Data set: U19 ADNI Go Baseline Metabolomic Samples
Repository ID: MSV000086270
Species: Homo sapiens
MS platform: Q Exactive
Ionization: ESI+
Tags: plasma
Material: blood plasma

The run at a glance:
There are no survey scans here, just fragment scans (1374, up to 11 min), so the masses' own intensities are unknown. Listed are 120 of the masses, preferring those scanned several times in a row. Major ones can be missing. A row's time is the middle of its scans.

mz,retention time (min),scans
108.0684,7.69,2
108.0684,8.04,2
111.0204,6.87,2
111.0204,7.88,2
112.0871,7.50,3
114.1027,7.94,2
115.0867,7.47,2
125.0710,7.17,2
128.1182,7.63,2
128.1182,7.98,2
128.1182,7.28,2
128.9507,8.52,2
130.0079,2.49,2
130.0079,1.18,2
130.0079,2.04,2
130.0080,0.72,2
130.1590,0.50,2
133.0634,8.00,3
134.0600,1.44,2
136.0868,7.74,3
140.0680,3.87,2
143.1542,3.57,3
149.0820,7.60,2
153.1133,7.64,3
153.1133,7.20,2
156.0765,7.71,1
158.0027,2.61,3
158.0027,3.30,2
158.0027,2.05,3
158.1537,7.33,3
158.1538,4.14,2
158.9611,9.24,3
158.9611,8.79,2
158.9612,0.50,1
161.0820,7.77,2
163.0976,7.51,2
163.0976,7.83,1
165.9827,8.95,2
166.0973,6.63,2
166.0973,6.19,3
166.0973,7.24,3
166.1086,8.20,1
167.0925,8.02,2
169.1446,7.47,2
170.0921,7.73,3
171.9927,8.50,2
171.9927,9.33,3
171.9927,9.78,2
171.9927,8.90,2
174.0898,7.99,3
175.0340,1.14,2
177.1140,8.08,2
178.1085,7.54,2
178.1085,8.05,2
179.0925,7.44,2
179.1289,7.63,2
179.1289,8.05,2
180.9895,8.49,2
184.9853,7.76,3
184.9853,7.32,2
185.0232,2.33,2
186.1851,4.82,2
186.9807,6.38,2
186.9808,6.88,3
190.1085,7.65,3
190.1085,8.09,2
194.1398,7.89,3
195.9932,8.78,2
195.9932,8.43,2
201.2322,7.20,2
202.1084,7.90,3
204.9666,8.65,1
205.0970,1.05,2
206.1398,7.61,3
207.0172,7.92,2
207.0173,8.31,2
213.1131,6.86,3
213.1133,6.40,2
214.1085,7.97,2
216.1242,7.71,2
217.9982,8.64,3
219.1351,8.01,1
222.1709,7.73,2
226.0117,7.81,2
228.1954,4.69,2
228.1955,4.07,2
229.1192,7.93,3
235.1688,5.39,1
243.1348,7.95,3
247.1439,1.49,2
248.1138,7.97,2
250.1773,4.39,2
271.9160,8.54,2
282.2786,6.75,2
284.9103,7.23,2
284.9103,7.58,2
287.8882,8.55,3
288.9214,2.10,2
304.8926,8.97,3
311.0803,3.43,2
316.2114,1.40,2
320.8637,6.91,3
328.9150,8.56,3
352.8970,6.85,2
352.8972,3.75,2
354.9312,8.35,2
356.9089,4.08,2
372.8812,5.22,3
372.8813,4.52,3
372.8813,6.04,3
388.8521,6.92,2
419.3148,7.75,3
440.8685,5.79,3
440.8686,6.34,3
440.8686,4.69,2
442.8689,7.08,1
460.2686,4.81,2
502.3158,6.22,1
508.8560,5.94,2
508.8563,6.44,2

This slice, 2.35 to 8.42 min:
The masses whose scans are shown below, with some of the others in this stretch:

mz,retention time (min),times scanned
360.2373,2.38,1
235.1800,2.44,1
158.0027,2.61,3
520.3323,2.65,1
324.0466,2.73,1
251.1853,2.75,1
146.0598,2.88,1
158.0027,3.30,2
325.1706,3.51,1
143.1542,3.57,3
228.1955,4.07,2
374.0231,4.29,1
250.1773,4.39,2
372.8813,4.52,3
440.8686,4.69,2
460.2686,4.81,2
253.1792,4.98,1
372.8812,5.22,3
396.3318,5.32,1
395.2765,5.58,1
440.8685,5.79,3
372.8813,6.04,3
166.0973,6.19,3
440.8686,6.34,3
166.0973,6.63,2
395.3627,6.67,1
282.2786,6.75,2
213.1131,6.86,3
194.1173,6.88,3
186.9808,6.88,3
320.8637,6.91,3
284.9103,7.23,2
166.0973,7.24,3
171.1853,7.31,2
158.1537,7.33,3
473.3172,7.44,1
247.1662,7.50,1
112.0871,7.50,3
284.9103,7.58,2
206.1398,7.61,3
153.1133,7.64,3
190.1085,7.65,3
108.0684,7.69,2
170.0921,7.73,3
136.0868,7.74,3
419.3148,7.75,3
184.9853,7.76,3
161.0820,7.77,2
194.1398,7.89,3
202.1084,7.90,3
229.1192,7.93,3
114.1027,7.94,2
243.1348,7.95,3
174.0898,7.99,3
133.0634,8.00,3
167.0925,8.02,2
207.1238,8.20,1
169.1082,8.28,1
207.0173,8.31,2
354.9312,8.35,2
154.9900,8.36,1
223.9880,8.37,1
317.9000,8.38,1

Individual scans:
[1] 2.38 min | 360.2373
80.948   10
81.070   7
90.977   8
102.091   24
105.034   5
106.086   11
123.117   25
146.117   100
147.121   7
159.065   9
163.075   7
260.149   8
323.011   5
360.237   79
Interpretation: Assigned product ions: 146.117 C7H16NO2+, 123.117 C9H15+. Ion C18H34NO6+, likely [M+H]+ of C18H33NO6; structure open. Confidence 0.94.
Candidates for C18H33NO6 [M+H]+, with the chance of each: COC(=O)CCC(=O)OC1CC(C)(C)N(OCC(C)(C)O)C(C)(C)C1 (4%) | CC(C)(O)CON1C(C)(C)CC(OC(=O)CCCC(=O)O)CC1(C)C (3%) | CC1(C)CC(O)CC(C)(C)N1CCOCCOC(=O)CCCC(=O)O (in silico) (3%) | something else (90%)

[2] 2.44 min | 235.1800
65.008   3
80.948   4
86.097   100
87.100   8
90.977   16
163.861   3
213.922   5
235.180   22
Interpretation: Ion C14H23N2O+, likely [M+H]+ of C14H22N2O; structure open. Confidence 0.99. Class: Benzene and substituted derivatives.

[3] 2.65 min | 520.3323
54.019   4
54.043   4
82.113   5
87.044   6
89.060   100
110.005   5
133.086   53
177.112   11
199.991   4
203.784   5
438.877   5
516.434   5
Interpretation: Fragments: 177.112 C8H17O4+, 133.086 C6H13O3+, 89.060 C4H9O2+, 87.044 C4H7O2+. undecaethylene glycol, OCCOCCOCCOCCOCCOCCOCCOCCOCCOCCOCCO; C22H46O12, [M+NH4]+. No standard was run. Confidence 0.94. Class: Organooxygen compounds.
Candidates for C22H46O12 [M+NH4]+, with the chance of each: undecaethylene glycol, OCCOCCOCCOCCOCCOCCOCCOCCOCCOCCOCCO (94%) | something else (6%)

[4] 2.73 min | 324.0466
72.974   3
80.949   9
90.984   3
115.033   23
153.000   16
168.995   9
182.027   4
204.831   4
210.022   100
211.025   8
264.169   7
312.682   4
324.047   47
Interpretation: Assigned product ions: 210.022 C9H8NO3S+, 115.033 C4H7N2S+. Ion C13H14N3O3S2+, likely [M+H]+ of C13H13N3O3S2; structure open. Confidence 0.92.

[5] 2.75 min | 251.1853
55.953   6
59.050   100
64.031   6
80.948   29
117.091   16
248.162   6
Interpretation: Assigned ions: 117.091 C6H13O2+, 59.050 C3H7O+. Ion C12H27O5+, likely [M+H]+ of C12H26O5; structure open. Confidence 0.92. Class: Organooxygen compounds.
Candidates for C12H26O5 [M+H]+, with the chance of each: Tetrapropylene glycol, CC(O)COC(C)COC(C)COC(C)CO (53%) | CC(O)COC(C)COCC(C)OCC(C)O (6%) | 1-[2-[2-(2-hydroxypropoxy)propoxy]propoxy]propan-2-ol, CC(O)COCC(C)OCC(C)OCC(C)O (5%) | CC(O)COCC(C)OC(C)COCC(C)O (5%) | 3-[3-[3-(3-hydroxypropoxy)propoxy]propoxy]propan-1-ol, OCCCOCCCOCCCOCCCO (5%) | something else (26%)

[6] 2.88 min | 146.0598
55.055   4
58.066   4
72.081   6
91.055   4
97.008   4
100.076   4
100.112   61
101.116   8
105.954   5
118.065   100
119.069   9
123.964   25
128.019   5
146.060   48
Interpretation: Composition C9H8NO+; not identified further. Confidence 1.00. Class: Indoles and derivatives.

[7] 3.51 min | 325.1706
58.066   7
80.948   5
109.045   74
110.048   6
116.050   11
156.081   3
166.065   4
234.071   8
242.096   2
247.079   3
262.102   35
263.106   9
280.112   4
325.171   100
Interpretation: Assigned ions: 262.102 C18H13FN+, 116.050 C8H6N+, 109.045 C7H6F+, 58.066 C3H8N+. Neutral formula C20H21FN2O ([M+H]+); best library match Citalopram, SMILES CN(C)CCCC1(c2ccc(F)cc2)OCc2cc(C#N)ccc21.

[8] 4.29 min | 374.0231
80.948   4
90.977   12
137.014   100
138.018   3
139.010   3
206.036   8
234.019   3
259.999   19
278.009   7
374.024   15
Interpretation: Assigned product ions: 259.999 C10H7NNaO4S+, 234.019 C9H9NNaO3S+, 137.014 C4H6N2NaS+. Level 2: Meloxicam | C14H13N3O4S2 | [M+Na]+ | Cc1cnc(NC(=O)C2=C(O)c3ccccc3S(=O)(=O)N2C)s1 The isomer Cc1cnc(NC(=O)C2C(=O)c3ccccc3S(=O)(=O)N2C)s1 fits about as well.

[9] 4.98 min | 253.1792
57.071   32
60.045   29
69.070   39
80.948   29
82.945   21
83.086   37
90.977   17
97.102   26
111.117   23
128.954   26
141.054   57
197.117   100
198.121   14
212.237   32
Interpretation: Assigned ions: 197.117 C11H17O3+, 141.054 C7H9O3+, 69.070 C5H9+. Ion C15H25O3+, likely [M+H]+ of C15H24O3; structure open. Confidence 0.96.

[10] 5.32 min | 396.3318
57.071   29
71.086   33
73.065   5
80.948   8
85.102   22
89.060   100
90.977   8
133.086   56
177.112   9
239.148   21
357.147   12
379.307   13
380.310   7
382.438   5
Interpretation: Assigned ions: 133.086 C6H13O3+, 89.060 C4H9O2+, 71.086 C5H11+, 57.071 C4H9+. Ion C20H46NO6+, likely [M+NH4]+ of C20H42O6; structure open. Confidence 0.95.
Candidates for C20H42O6 [M+NH4]+, with the chance of each: 2-[2-[2-[2-(2-decoxyethoxy)ethoxy]ethoxy]ethoxy]ethanol, CCCCCCCCCCOCCOCCOCCOCCOCCO (52%) | CCCCC(C)CCCCOCCOCCOCCOCCOCCO (6%) | CCCCCCC(C)CCOCCOCCOCCOCCOCCO (5%) | CC(C)CCCCCCCOCCOCCOCCOCCOCCO (4%) | CCCCCC(C)CCCOCCOCCOCCOCCOCCO (4%) | something else (29%)

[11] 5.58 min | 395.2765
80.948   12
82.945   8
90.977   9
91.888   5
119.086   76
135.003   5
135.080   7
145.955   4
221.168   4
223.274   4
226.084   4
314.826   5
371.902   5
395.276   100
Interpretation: Ion C21H40NaO5+, likely [M+Na]+ of C21H40O5; structure open. This ion alone may not settle the call. Confidence 0.91.

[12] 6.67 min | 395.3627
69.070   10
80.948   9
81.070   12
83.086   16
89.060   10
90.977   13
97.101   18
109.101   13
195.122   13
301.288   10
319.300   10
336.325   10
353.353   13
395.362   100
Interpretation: Assigned ions: 353.353 C22H45N2O+, 109.101 C8H13+, 97.101 C7H13+, 83.086 C6H11+. Composition C24H47N2O2+; not identified further. Confidence 0.97.

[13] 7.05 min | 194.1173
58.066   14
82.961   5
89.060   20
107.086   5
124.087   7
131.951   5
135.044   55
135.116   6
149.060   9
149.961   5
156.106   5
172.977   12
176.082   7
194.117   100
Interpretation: Peaks explained: 149.060 C9H9O2+, 135.044 C8H7O2+, 58.066 C3H8N+. Composition C11H16NO2+; not identified further. Confidence 0.99.
Candidates, with the chance of each: (3-carboxyphenyl)methyl-trimethylazanium, C[N+](C)(C)Cc1cccc(C(=O)O)c1 as [M]+ (22%) | (4-carboxyphenyl)methyl-trimethylazanium, C[N+](C)(C)Cc1ccc(C(=O)O)cc1 as [M]+ (17%) | 1,3-Benzodioxolylbutanamine, CCC(N)Cc1ccc2c(c1)OCO2 as [M+H]+ (11%) | C[N+](C)(C)CC(=O)c1ccc(O)cc1 as [M]+ (in silico) (3%) | something else (47%)

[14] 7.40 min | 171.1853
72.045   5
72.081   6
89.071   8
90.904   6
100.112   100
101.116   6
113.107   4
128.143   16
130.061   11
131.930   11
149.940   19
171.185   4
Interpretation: Peaks explained: 128.143 C8H18N+, 100.112 C6H14N+, 72.081 C4H10N+. Ion C10H23N2+, likely [M+H]+ of C10H22N2; structure open. Confidence 0.90.

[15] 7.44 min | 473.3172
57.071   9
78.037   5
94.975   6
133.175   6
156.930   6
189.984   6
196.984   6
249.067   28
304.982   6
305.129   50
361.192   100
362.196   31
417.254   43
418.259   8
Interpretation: Ion C29H46O3P+, likely [M+H]+ of C29H45O3P; structure open. Confidence 0.92. Class: Benzene and substituted derivatives.
Candidates for C29H45O3P [M+H]+, with the chance of each: CC(C)(C)c1ccc(OP(C)(=O)Oc2ccc(C(C)(C)C)cc2C(C)(C)C)c(C(C)(C)C)c1 (25%) | bis(2,4-ditert-butylphenyl) methyl phosphite, COP(Oc1ccc(C(C)(C)C)cc1C(C)(C)C)Oc1ccc(C(C)(C)C)cc1C(C)(C)C (14%) | Cc1cc(C(C)(C)C)c(OP(O)Oc2ccc(C(C)(C)C)cc2C(C)(C)C)c(C(C)(C)C)c1 (11%) | something else (50%)

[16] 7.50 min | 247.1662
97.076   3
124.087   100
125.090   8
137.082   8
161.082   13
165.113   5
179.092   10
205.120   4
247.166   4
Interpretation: Fragments: 161.082 C8H9N4+, 137.082 C6H9N4+, 124.087 C6H10N3+. Composition C12H19N6+; not identified further. Confidence 0.97.

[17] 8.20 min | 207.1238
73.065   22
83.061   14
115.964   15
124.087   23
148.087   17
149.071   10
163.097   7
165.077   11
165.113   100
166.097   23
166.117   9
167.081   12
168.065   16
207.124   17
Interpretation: Fragments: 166.097 C8H12N3O+, 165.113 C8H13N4+, 124.087 C6H10N3+, 73.065 C4H9O+. Tentative composition C10H15N4O+. Confidence 0.88.

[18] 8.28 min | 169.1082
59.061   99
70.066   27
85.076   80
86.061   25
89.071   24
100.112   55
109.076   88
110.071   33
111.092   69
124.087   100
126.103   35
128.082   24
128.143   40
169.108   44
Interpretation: Assigned product ions: 124.087 C6H10N3+, 59.061 C2H7N2+. Composition C7H13N4O+; not identified further. Confidence 0.98.

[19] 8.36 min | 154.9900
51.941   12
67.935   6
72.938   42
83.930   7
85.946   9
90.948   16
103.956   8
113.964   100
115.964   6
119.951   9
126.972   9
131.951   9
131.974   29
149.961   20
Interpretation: Reads as inorganic or metal-containing ion. Confidence 0.80.

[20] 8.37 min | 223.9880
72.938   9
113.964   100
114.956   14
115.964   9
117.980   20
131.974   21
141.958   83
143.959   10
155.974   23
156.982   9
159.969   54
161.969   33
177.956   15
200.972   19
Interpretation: Reads as inorganic or metal-containing ion. Confidence 0.80.

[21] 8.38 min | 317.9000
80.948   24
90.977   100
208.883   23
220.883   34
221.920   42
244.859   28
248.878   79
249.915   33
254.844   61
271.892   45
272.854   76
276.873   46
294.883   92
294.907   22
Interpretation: Reads as inorganic or metal-containing ion. Confidence 0.80.

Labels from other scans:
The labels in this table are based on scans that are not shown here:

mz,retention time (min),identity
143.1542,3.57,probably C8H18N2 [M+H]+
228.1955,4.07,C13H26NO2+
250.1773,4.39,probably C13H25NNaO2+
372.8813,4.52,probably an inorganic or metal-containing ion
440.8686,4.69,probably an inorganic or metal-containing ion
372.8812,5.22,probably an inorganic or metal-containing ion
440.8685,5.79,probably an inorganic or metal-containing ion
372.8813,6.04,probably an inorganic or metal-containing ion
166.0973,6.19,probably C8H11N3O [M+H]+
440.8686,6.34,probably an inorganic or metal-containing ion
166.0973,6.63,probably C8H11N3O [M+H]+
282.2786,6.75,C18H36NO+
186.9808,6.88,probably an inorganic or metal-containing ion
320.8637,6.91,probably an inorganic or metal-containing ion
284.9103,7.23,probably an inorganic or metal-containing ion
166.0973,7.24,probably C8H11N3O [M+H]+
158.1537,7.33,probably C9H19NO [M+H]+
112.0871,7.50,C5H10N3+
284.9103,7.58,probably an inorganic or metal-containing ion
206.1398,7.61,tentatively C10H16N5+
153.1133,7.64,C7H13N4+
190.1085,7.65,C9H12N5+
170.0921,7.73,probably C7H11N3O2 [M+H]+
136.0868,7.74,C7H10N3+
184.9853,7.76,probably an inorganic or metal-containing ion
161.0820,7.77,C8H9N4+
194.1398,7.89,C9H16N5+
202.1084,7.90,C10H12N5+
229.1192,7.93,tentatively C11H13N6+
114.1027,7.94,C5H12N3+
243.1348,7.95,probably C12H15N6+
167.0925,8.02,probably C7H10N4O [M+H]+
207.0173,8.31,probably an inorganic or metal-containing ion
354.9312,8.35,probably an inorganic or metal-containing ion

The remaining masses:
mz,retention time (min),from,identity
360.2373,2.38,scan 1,probably C18H33NO6 [M+H]+
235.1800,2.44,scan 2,probably C14H22N2O [M+H]+
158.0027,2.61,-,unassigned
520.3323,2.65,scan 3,"undecaethylene glycol, C22H46O12 [M+NH4]+, usually a lab contaminant"
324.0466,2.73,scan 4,probably C13H13N3O3S2 [M+H]+
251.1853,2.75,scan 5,probably C12H26O5 [M+H]+
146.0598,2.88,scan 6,C9H8NO+
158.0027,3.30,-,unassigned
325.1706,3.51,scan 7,"putatively Citalopram, C20H21FN2O [M+H]+"
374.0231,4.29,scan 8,"putatively Meloxicam or an isomer, C14H13N3O4S2 [M+Na]+"
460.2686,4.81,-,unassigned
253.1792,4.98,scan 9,probably C15H24O3 [M+H]+
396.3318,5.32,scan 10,probably C20H42O6 [M+NH4]+
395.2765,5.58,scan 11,probably C21H40O5 [M+Na]+
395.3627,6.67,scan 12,C24H47N2O2+
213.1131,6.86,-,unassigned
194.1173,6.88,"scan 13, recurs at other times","C11H16NO2+ (perhaps background, or a peak's tail)"
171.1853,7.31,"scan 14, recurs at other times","probably C10H22N2 [M+H]+ (perhaps background, or a peak's tail)"
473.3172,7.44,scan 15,probably C29H45O3P [M+H]+
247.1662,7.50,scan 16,C12H19N6+
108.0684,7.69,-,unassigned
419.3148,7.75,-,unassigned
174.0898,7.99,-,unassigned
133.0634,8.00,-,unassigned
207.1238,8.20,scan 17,tentatively C10H15N4O+
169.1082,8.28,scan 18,C7H13N4O+
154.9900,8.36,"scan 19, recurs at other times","probably an inorganic or metal-containing ion (perhaps background, or a peak's tail)"
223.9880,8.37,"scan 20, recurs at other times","probably an inorganic or metal-containing ion (perhaps background, or a peak's tail)"
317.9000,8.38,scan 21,probably an inorganic or metal-containing ion